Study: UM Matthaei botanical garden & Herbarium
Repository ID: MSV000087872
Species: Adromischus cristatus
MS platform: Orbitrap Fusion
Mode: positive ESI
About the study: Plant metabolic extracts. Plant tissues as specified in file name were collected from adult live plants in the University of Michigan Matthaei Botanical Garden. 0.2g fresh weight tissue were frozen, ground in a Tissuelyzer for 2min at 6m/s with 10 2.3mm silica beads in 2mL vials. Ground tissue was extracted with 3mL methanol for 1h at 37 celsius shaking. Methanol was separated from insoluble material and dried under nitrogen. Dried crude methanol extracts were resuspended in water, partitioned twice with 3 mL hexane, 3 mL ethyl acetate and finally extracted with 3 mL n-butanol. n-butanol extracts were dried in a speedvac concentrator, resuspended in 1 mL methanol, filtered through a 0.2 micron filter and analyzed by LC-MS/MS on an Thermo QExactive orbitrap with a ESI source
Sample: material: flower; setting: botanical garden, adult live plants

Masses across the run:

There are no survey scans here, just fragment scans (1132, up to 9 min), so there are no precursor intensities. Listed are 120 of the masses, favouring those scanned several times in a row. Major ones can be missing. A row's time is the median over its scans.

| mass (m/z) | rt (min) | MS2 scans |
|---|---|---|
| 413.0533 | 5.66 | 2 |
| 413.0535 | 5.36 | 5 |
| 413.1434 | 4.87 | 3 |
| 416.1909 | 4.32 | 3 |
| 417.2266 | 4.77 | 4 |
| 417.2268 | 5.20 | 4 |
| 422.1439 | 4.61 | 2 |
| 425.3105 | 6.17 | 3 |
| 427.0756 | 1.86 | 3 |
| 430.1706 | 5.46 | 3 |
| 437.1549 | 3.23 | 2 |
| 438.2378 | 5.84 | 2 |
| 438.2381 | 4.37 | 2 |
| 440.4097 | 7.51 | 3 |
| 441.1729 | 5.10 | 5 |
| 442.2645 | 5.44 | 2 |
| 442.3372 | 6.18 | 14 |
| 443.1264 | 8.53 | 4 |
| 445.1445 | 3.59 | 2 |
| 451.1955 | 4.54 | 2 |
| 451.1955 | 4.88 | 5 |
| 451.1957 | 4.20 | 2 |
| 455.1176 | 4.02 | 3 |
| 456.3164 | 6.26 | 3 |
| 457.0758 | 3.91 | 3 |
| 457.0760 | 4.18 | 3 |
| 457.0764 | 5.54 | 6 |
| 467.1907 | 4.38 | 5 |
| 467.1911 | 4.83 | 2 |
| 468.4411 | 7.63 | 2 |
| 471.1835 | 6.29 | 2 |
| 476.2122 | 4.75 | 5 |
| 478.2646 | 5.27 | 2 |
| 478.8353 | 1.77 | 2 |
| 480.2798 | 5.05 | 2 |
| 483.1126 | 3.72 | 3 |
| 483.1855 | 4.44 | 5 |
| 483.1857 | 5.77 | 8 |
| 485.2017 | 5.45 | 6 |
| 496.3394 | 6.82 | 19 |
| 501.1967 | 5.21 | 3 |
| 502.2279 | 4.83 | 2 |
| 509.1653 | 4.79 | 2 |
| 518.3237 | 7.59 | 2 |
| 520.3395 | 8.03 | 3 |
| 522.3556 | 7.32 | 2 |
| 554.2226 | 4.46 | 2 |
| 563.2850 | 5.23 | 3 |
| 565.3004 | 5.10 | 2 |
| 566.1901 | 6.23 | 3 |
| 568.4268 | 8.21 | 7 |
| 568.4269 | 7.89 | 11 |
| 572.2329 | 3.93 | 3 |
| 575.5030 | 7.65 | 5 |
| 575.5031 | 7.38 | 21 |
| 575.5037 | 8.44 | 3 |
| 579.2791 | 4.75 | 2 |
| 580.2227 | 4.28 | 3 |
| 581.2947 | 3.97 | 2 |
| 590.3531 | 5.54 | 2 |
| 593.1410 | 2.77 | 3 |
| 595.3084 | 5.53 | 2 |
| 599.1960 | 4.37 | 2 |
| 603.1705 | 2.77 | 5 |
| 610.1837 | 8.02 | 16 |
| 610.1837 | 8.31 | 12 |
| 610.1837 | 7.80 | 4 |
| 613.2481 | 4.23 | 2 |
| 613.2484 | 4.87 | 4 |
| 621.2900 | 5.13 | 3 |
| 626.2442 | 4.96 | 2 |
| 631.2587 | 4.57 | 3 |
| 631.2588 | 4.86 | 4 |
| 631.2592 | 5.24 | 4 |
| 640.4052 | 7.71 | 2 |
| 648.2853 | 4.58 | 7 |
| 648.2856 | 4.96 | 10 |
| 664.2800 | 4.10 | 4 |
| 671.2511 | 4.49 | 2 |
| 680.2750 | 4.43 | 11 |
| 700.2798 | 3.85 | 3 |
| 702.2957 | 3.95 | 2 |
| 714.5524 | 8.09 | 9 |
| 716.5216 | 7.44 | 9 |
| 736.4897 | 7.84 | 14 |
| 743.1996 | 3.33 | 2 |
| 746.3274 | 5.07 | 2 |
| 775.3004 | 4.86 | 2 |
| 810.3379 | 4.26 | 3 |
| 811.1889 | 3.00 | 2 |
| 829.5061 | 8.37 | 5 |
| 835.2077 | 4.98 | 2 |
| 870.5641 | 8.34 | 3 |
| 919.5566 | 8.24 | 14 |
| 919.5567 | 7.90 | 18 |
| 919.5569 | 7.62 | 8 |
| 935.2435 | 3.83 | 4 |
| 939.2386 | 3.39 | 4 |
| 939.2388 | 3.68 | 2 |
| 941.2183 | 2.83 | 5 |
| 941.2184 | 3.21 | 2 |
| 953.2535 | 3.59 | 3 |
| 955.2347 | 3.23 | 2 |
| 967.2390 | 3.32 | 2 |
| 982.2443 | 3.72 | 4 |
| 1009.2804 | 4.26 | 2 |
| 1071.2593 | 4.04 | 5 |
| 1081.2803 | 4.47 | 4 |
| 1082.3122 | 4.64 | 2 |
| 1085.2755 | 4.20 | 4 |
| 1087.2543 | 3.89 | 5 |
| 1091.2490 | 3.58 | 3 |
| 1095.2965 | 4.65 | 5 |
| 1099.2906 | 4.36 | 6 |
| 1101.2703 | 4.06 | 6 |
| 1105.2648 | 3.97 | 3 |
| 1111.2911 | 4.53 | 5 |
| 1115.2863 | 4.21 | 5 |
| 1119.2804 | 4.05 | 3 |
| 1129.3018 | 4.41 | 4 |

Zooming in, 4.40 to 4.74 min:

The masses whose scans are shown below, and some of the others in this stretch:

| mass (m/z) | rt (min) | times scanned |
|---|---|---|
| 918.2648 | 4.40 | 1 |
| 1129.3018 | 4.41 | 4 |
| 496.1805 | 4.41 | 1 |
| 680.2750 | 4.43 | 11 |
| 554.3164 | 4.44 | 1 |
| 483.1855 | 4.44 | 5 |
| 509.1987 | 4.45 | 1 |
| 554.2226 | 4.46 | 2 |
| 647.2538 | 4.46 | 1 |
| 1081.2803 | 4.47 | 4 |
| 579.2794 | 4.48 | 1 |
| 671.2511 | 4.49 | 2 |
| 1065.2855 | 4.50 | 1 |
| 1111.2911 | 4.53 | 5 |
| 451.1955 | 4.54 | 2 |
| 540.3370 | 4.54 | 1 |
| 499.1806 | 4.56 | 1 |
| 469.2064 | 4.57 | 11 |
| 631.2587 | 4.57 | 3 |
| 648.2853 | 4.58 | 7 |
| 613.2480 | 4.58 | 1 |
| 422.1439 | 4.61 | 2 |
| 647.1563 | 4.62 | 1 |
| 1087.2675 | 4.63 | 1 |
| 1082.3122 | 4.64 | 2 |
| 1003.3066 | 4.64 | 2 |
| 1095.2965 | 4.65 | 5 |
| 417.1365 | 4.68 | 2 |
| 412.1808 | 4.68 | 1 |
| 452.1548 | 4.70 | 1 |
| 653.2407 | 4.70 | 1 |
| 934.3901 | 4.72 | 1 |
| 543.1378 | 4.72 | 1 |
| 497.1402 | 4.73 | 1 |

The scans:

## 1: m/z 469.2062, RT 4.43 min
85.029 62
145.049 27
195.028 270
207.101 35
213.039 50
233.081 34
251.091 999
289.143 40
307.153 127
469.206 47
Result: Ion formula probably C23H33O10+. (p = 0.88).
Peak assignments: 469.206 = C23H33O10+ (precursor) | 307.153 = C17H23O5+ (C6H10O5 lost) | 251.091 = C13H15O5+ | 213.039 = C9H9O6+ | 195.028 = C9H7O5+ | 85.029 = C4H5O2+

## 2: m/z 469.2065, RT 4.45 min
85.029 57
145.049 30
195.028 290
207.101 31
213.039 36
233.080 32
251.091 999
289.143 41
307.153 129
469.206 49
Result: Ion formula probably C23H33O10+. (p = 0.88).
Peak assignments: 469.206 = C23H33O10+ (precursor) | 307.153 = C17H23O5+ (C6H10O5 lost) | 289.143 = C17H21O4+ (C6H12O6 lost) | 251.091 = C13H15O5+ | 195.028 = C9H7O5+ | 85.029 = C4H5O2+

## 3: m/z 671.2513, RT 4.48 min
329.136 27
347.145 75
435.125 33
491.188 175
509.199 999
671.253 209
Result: Ion C29H44NaO16+, likely [M+Na]+ of C29H44O16; structure open. (p = 0.98).
Peak assignments: 671.253 = C29H44NaO16+ (precursor) | 509.199 = C23H34NaO11+ (C6H10O5 lost) | 491.188 = C23H32NaO10+ (C6H12O6 lost) | 347.145 = C17H24NaO6+

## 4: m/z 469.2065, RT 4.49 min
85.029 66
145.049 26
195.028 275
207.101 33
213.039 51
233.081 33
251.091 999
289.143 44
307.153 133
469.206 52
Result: Ion formula probably C23H33O10+. (p = 0.88).
Peak assignments: 469.206 = C23H33O10+ (precursor) | 307.153 = C17H23O5+ (C6H10O5 lost) | 289.143 = C17H21O4+ (C6H12O6 lost) | 251.091 = C13H15O5+ | 213.039 = C9H9O6+ | 195.028 = C9H7O5+ | 85.029 = C4H5O2+

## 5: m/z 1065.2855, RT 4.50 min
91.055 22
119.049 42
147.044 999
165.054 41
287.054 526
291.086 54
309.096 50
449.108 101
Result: Ion formula C51H53O25+; adduct and structure open. (p = 0.98). Class: Flavonoids.
Peak assignments: 449.108 = C21H21O11+ | 291.086 = C15H15O6+ | 287.054 = C15H11O6+ | 165.054 = C9H9O3+ | 147.044 = C9H7O2+ | 119.049 = C8H7O+

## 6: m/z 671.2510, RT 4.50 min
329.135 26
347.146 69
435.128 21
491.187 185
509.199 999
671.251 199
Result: Ion C29H44NaO16+, likely [M+Na]+ of C29H44O16; structure open. (p = 0.98).
Peak assignments: 671.251 = C29H44NaO16+ (precursor) | 509.199 = C23H34NaO11+ (C6H10O5 lost) | 491.187 = C23H32NaO10+ (C6H12O6 lost) | 347.146 = C17H24NaO6+

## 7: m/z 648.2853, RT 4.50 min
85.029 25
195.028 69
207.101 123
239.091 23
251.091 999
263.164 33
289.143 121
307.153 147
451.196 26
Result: Ion C29H46NO15+, likely [M+NH4]+ of C29H42O15; structure open. (p = 0.97).
Peak assignments: 307.153 = C17H23O5+ | 289.143 = C17H21O4+ | 251.091 = C13H15O5+ | 207.101 = C12H15O3+ | 195.028 = C9H7O5+

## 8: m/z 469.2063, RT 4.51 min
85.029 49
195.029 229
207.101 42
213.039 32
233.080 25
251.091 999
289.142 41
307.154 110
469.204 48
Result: Ion formula probably C23H33O10+. (p = 0.88).
Peak assignments: 469.204 = C23H33O10+ (precursor) | 307.154 = C17H23O5+ (C6H10O5 lost) | 251.091 = C13H15O5+ | 207.101 = C12H15O3+ | 195.029 = C9H7O5+ | 85.029 = C4H5O2+

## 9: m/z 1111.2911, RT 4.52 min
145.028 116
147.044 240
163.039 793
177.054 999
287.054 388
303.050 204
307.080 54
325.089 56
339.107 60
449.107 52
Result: [M+H]+ of C52H54O27; a weak lead is COc1cc(C=CC(=O)OCC2OC(OC3C(Oc4c(-c5ccc(O)cc5)oc5cc(OC6OC(CO)C(O)C(O)C6O)cc(O)c5c4=O)OC(COC(=O)C=Cc4ccc(O)c(O)c4)C(O)C3O)C(O)C(O)C2O)ccc1O or something close to it. (p = 0.52). Class: Flavonoids.
Chance of each structure for C52H54O27 [M+H]+: COc1cc(C=CC(=O)OCC2OC(OC3C(Oc4c(-c5ccc(O)cc5)oc5cc(OC6OC(CO)C(O)C(O)C6O)cc(O)c5c4=O)OC(COC(=O)C=Cc4ccc(O)c(O)c4)C(O)C3O)C(O)C(O)C2O)ccc1O: 0.16 | COc1cc(C=CC(=O)OC2C(OC3C(Oc4c(-c5ccc(O)cc5)oc5cc(OC6OC(CO)C(O)C(O)C6O)cc(O)c5c4=O)OC(COC(=O)C=Cc4ccc(O)c(O)c4)C(O)C3O)OC(CO)C(O)C2O)ccc1O (in silico): 0.05 | other: 0.79
Peak assignments: 449.107 = C21H21O11+ | 339.107 = C16H19O8+ | 303.050 = C15H11O7+ | 287.054 = C15H11O6+ | 177.054 = C10H9O3+ | 163.039 = C9H7O3+ | 147.044 = C9H7O2+ | 145.028 = C9H5O2+

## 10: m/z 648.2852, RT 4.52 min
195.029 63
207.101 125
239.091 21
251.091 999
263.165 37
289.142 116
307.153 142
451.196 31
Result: Ion C29H46NO15+, likely [M+NH4]+ of C29H42O15; structure open. (p = 0.96).
Peak assignments: 307.153 = C17H23O5+ | 251.091 = C13H15O5+ | 207.101 = C12H15O3+ | 195.029 = C9H7O5+

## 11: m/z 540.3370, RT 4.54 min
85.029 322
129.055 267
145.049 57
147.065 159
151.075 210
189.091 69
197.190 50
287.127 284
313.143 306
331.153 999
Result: By mass alone: 147.065 C6H11O4+, 129.055 C6H9O3+, 85.029 C4H5O2+. No formula scored well. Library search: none.

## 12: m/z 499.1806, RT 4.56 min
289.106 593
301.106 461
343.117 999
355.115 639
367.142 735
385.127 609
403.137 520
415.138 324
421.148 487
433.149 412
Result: Ion formula C23H31O12+; adduct and structure open. (p = 0.98).
Peak assignments: 433.149 = C22H25O9+ | 421.148 = C21H25O9+ (C2H6O3 lost) | 415.138 = C22H23O8+ | 385.127 = C21H21O7+ | 301.106 = C17H17O5+ (C6H14O7 lost) | 289.106 = C16H17O5+

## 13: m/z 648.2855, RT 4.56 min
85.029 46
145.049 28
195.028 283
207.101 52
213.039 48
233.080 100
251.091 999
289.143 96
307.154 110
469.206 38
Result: Ion C29H46NO15+, likely [M+NH4]+ of C29H42O15; structure open. (p = 0.97).
Peak assignments: 307.154 = C17H23O5+ | 289.143 = C17H21O4+ | 251.091 = C13H15O5+ | 233.080 = C13H13O4+ | 213.039 = C9H9O6+ | 207.101 = C12H15O3+ | 195.028 = C9H7O5+ | 85.029 = C4H5O2+

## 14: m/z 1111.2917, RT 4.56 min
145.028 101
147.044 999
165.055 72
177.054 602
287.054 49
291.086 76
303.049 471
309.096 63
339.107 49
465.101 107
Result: Ion C52H55O27+, likely [M+H]+ of C52H54O27; structure open. (p = 0.91). Class: Flavonoids.
Peak assignments: 339.107 = C16H19O8+ | 309.096 = C15H17O7+ | 303.049 = C15H11O7+ | 291.086 = C15H15O6+ | 177.054 = C10H9O3+ | 165.055 = C9H9O3+ | 147.044 = C9H7O2+ | 145.028 = C9H5O2+

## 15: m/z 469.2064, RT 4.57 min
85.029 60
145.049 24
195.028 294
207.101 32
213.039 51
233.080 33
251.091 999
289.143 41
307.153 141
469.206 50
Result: Ion formula probably C23H33O10+. (p = 0.88).
Peak assignments: 469.206 = C23H33O10+ (precursor) | 307.153 = C17H23O5+ (C6H10O5 lost) | 289.143 = C17H21O4+ (C6H12O6 lost) | 251.091 = C13H15O5+ | 213.039 = C9H9O6+ | 195.028 = C9H7O5+ | 85.029 = C4H5O2+

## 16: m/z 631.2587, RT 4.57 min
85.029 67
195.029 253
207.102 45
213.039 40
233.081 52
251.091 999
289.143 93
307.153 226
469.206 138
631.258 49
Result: Comes out with scan 7, and together they fit one molecule, C29H42O15, as [M+NH4]+ there and [M+H]+ here. The ion is then C29H43O15+.
Peak assignments: 631.258 = C29H43O15+ (precursor) | 469.206 = C23H33O10+ (C6H10O5 lost) | 307.153 = C17H23O5+ | 289.143 = C17H21O4+ | 251.091 = C13H15O5+ | 233.081 = C13H13O4+ | 213.039 = C9H9O6+ | 207.102 = C12H15O3+ | 195.029 = C9H7O5+ | 85.029 = C4H5O2+

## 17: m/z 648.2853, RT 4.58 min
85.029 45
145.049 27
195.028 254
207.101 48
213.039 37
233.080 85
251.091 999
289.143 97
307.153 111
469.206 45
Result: Ion C29H46NO15+, likely [M+NH4]+ of C29H42O15; structure open. (p = 0.97).
Peak assignments: 469.206 = C23H33O10+ (C6H13NO5 lost) | 307.153 = C17H23O5+ | 289.143 = C17H21O4+ | 251.091 = C13H15O5+ | 233.080 = C13H13O4+ | 207.101 = C12H15O3+ | 195.028 = C9H7O5+ | 85.029 = C4H5O2+

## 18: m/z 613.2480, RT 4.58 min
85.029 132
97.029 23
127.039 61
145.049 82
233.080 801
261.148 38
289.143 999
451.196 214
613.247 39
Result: Ion formula C29H41O14+; adduct and structure open. (p = 0.99).
Peak assignments: 613.247 = C29H41O14+ (precursor) | 451.196 = C23H31O9+ (C6H10O5 lost) | 289.143 = C17H21O4+ | 233.080 = C13H13O4+ | 145.049 = C6H9O4+ | 127.039 = C6H7O3+ | 85.029 = C4H5O2+

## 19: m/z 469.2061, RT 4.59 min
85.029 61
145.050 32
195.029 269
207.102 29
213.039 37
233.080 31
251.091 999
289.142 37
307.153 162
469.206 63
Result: Ion formula probably C23H33O10+. (p = 0.88).
Peak assignments: 469.206 = C23H33O10+ (precursor) | 307.153 = C17H23O5+ (C6H10O5 lost) | 251.091 = C13H15O5+ | 195.029 = C9H7O5+ | 85.029 = C4H5O2+

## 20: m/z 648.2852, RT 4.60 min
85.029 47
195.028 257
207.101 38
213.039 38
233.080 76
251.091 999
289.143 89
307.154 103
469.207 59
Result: Ion C29H46NO15+, likely [M+NH4]+ of C29H42O15; structure open. (p = 0.97).
Peak assignments: 469.207 = C23H33O10+ (C6H13NO5 lost) | 307.154 = C17H23O5+ | 289.143 = C17H21O4+ | 251.091 = C13H15O5+ | 233.080 = C13H13O4+ | 195.028 = C9H7O5+ | 85.029 = C4H5O2+

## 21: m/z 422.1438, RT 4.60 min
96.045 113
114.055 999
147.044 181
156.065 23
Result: Ion formula probably C20H24NO9+. (p = 0.79). Class: Cinnamic acids and derivatives.
Peak assignments: 147.044 = C9H7O2+ | 114.055 = C5H8NO2+ | 96.045 = C5H6NO+

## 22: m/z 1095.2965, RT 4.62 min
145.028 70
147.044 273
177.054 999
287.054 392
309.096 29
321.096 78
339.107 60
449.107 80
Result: Ion formula C52H55O26+; adduct and structure open. (p = 1.00).
Peak assignments: 449.107 = C21H21O11+ | 339.107 = C16H19O8+ | 321.096 = C16H17O7+ | 287.054 = C15H11O6+ | 177.054 = C10H9O3+ | 147.044 = C9H7O2+ | 145.028 = C9H5O2+

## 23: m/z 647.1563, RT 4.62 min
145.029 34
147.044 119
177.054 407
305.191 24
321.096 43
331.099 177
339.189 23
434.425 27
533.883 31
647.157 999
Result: [M+Na]+ of C28H32O16; a weak lead is COc1c(-c2ccc(O)c(O)c2)oc2cc(OC3OC(COC4OC(C)C(O)C(O)C4O)C(O)C(O)C3O)cc(O)c2c1=O or something close to it. (p = 0.51). Class: Flavonoids.
Peak assignments: 647.157 = C28H32NaO16+ (precursor) | 331.099 = C12H20NaO9+ | 177.054 = C10H9O3+ | 147.044 = C9H7O2+ | 145.029 = C9H5O2+

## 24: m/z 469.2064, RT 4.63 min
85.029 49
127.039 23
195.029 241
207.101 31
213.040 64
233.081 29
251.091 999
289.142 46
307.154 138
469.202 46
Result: Ion formula probably C23H33O10+. (p = 0.88).
Peak assignments: 469.202 = C23H33O10+ (precursor) | 307.154 = C17H23O5+ (C6H10O5 lost) | 251.091 = C13H15O5+ | 213.040 = C9H9O6+ | 195.029 = C9H7O5+ | 85.029 = C4H5O2+

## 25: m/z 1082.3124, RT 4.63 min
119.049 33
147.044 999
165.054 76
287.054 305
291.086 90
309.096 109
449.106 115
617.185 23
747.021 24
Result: Ion C51H56NO25+, likely [M+NH4]+ of C51H52O25; structure open. (p = 0.92). Class: Flavonoids.
Chance of each structure for C51H52O25 [M+NH4]+: O=C(C=Cc1ccc(O)cc1)OCC1OC(OC2C(Oc3c(-c4ccc(O)cc4)oc4cc(OC5OC(CO)C(O)C(O)C5O)cc(O)c4c3=O)OC(COC(=O)C=Cc3ccc(O)cc3)C(O)C2O)C(O)C(O)C1O (in silico): 0.17 | other: 0.83
Peak assignments: 309.096 = C15H17O7+ | 291.086 = C15H15O6+ | 287.054 = C15H11O6+ | 165.054 = C9H9O3+ | 147.044 = C9H7O2+

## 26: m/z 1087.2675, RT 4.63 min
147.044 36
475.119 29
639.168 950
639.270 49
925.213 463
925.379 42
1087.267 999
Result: Comes out with scan 25, and the two masses fit one molecule, C51H52O25, as [M+NH4]+ there and [M+Na]+ here. That would make the ion C51H52NaO25+.
Chance of each structure for C51H52O25 [M+Na]+: CC1OC(OCC2OC(Oc3c(-c4ccc(O)c(O)c4)oc4cc(O)cc(O)c4c3=O)C(OC3OC(C)C(OC(=O)C=Cc4ccc(O)c(O)c4)C(O)C3O)C(OC(=O)C=Cc3ccc(O)cc3)C2O)C(O)C(O)C1O: 0.11 | other: 0.89
Peak assignments: 1087.267 = C51H52NaO25+ (precursor) | 639.168 = C30H32NaO14+

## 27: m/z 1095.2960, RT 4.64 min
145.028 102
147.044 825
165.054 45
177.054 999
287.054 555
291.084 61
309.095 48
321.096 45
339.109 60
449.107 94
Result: Ion formula C52H55O26+; adduct and structure open. (p = 1.00). Class: Flavonoids.
Peak assignments: 449.107 = C21H21O11+ | 321.096 = C16H17O7+ | 287.054 = C15H11O6+ | 177.054 = C10H9O3+ | 165.054 = C9H9O3+ | 147.044 = C9H7O2+ | 145.028 = C9H5O2+

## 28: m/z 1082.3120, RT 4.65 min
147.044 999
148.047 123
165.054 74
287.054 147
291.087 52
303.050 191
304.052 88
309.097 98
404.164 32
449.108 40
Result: Ion C51H56NO25+, likely [M+NH4]+ of C51H52O25; structure open. (p = 0.90). Class: Flavonoids.
Chance of each structure for C51H52O25 [M+NH4]+: O=C(C=Cc1ccc(O)cc1)OCC1OC(OC2C(Oc3c(-c4ccc(O)cc4)oc4cc(OC5OC(CO)C(O)C(O)C5O)cc(O)c4c3=O)OC(COC(=O)C=Cc3ccc(O)cc3)C(O)C2O)C(O)C(O)C1O (in silico): 0.17 | other: 0.83
Peak assignments: 309.097 = C15H17O7+ | 303.050 = C15H11O7+ | 291.087 = C15H15O6+ | 287.054 = C15H11O6+ | 165.054 = C9H9O3+ | 147.044 = C9H7O2+

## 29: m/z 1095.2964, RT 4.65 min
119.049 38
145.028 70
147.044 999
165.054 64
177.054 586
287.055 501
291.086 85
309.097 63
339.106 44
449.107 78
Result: Ion formula C52H55O26+; adduct and structure open. (p = 1.00). Class: Flavonoids.
Peak assignments: 449.107 = C21H21O11+ | 309.097 = C15H17O7+ | 291.086 = C15H15O6+ | 287.055 = C15H11O6+ | 177.054 = C10H9O3+ | 165.054 = C9H9O3+ | 147.044 = C9H7O2+ | 145.028 = C9H5O2+

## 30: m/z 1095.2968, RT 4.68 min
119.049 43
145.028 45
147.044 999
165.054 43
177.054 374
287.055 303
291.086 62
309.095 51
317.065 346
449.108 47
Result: Ion formula C52H55O26+; adduct and structure open. (p = 1.00). Class: Flavonoids.
Peak assignments: 449.108 = C21H21O11+ | 317.065 = C16H13O7+ | 291.086 = C15H15O6+ | 287.055 = C15H11O6+ | 177.054 = C10H9O3+ | 165.054 = C9H9O3+ | 147.044 = C9H7O2+ | 145.028 = C9H5O2+ | 119.049 = C8H7O+

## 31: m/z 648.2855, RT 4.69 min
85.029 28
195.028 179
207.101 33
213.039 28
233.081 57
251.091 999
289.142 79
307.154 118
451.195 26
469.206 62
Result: Ion C29H46NO15+, likely [M+NH4]+ of C29H42O15; structure open. (p = 0.97).
Peak assignments: 469.206 = C23H33O10+ (C6H13NO5 lost) | 307.154 = C17H23O5+ | 289.142 = C17H21O4+ | 251.091 = C13H15O5+ | 233.081 = C13H13O4+ | 195.028 = C9H7O5+

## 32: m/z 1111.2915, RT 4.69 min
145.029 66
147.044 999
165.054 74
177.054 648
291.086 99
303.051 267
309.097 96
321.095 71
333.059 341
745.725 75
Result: Ion C52H55O27+, likely [M+H]+ of C52H54O27; structure open. (p = 0.91).
Peak assignments: 309.097 = C15H17O7+ | 303.051 = C15H11O7+ | 291.086 = C15H15O6+ | 177.054 = C10H9O3+ | 165.054 = C9H9O3+ | 147.044 = C9H7O2+ | 145.029 = C9H5O2+

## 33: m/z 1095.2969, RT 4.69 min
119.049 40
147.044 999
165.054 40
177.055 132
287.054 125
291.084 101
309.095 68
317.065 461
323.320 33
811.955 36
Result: Ion C52H55O26+, likely [M+H]+ of C52H54O26; structure open. (p = 0.92).
Chance of each structure for C52H54O26 [M+H]+: COc1cc(C=CC(=O)OCC2OC(OC3C(Oc4c(-c5ccc(O)cc5)oc5cc(OC6OC(CO)C(O)C(O)C6O)cc(O)c5c4=O)OC(COC(=O)C=Cc4ccc(O)cc4)C(O)C3O)C(O)C(O)C2O)ccc1O (in silico): 0.07 | COc1cc(C=CC(=O)OCC2OC(Oc3c(-c4ccc(O)cc4)oc4cc(OC5OC(CO)C(O)C(O)C5O)cc(O)c4c3=O)C(OC3OC(COC(=O)C=Cc4ccc(O)cc4)C(O)C(O)C3O)C(O)C2O)ccc1O (in silico): 0.06 | other: 0.87
Peak assignments: 317.065 = C16H13O7+ | 287.054 = C15H11O6+ | 177.055 = C10H9O3+ | 165.054 = C9H9O3+ | 147.044 = C9H7O2+

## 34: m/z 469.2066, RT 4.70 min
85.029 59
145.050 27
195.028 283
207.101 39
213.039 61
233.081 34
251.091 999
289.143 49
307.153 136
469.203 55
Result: Ion formula probably C23H33O10+. (p = 0.88).
Peak assignments: 469.203 = C23H33O10+ (precursor) | 307.153 = C17H23O5+ (C6H10O5 lost) | 289.143 = C17H21O4+ (C6H12O6 lost) | 251.091 = C13H15O5+ | 213.039 = C9H9O6+ | 195.028 = C9H7O5+ | 85.029 = C4H5O2+

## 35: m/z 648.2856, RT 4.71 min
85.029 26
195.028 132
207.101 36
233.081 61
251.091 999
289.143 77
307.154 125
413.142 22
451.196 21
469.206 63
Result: Ion C29H46NO15+, likely [M+NH4]+ of C29H42O15; structure open. (p = 0.97).
Peak assignments: 469.206 = C23H33O10+ (C6H13NO5 lost) | 307.154 = C17H23O5+ | 289.143 = C17H21O4+ | 251.091 = C13H15O5+ | 233.081 = C13H13O4+ | 195.028 = C9H7O5+

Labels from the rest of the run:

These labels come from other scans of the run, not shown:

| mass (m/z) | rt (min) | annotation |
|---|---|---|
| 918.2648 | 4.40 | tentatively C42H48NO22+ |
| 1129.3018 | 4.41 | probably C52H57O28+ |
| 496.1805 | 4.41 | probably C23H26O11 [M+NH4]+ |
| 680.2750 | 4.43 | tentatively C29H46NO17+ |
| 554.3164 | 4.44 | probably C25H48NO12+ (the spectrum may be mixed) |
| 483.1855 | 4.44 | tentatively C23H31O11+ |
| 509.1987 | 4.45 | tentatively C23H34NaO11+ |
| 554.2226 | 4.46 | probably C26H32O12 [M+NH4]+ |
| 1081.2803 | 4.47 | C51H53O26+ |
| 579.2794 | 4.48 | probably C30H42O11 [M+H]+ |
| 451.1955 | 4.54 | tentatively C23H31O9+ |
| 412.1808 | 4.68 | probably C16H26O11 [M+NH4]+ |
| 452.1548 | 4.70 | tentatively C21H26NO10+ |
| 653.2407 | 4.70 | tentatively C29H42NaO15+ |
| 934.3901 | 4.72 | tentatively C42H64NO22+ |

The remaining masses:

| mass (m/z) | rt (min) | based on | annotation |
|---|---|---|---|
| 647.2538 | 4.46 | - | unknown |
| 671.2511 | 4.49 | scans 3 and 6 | probably C29H44O16 [M+Na]+ |
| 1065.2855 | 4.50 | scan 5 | C51H53O25+ |
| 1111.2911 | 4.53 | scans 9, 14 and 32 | tentatively COc1cc(C=CC(=O)OCC2OC(OC3C(Oc4c(-c5ccc(O)cc5)oc5cc(OC6OC(CO)C(O)C(O)C6O)cc(O)c5c4=O)OC(COC(=O)C=Cc4ccc(O)c(O)c4)C(O)C3O)C(O)C(O)C2O)ccc1O or an isomer, C52H54O27 [M+H]+ |
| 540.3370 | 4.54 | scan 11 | unknown |
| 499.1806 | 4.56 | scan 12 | C23H31O12+ |
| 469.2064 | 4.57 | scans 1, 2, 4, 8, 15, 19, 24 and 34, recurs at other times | tentatively C23H33O10+ (perhaps background, or a peak's tail) |
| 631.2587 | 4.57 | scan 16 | probably C29H42O15 [M+H]+ |
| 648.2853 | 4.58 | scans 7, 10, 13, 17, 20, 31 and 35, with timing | probably [M+NH4]+ of the molecule that gives 631.2587 (C29H42O15) |
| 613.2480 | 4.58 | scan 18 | C29H41O14+ |
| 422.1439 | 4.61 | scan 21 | tentatively C20H24NO9+ |
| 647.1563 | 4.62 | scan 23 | tentatively COc1c(-c2ccc(O)c(O)c2)oc2cc(OC3OC(COC4OC(C)C(O)C(O)C4O)C(O)C(O)C3O)cc(O)c2c1=O or an isomer, C28H32O16 [M+Na]+ |
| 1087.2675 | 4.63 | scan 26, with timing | probably [M+Na]+ of the molecule that gives 1082.3122 (C51H52O25) |
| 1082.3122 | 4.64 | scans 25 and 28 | probably C51H52O25 [M+NH4]+ |
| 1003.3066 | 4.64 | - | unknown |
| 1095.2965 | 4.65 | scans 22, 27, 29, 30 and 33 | probably C52H54O26 [M+H]+ |
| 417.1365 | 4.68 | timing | probably [M+Na]+ of the molecule that gives 412.1808 (C16H26O11) |
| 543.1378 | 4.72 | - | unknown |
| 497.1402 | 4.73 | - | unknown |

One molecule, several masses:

- At 4.57 min, 2 masses probably come from one molecule, C29H42O15: 631.2587 [M+H]+ and 648.2853 [M+NH4]+.
- At 4.64 min, 2 masses probably come from one molecule, C51H52O25: 1082.3122 [M+NH4]+ and 1087.2675 [M+Na]+.
- At 4.68 min, 2 masses probably come from one molecule, C16H26O11: 412.1808 [M+NH4]+ and 417.1365 [M+Na]+.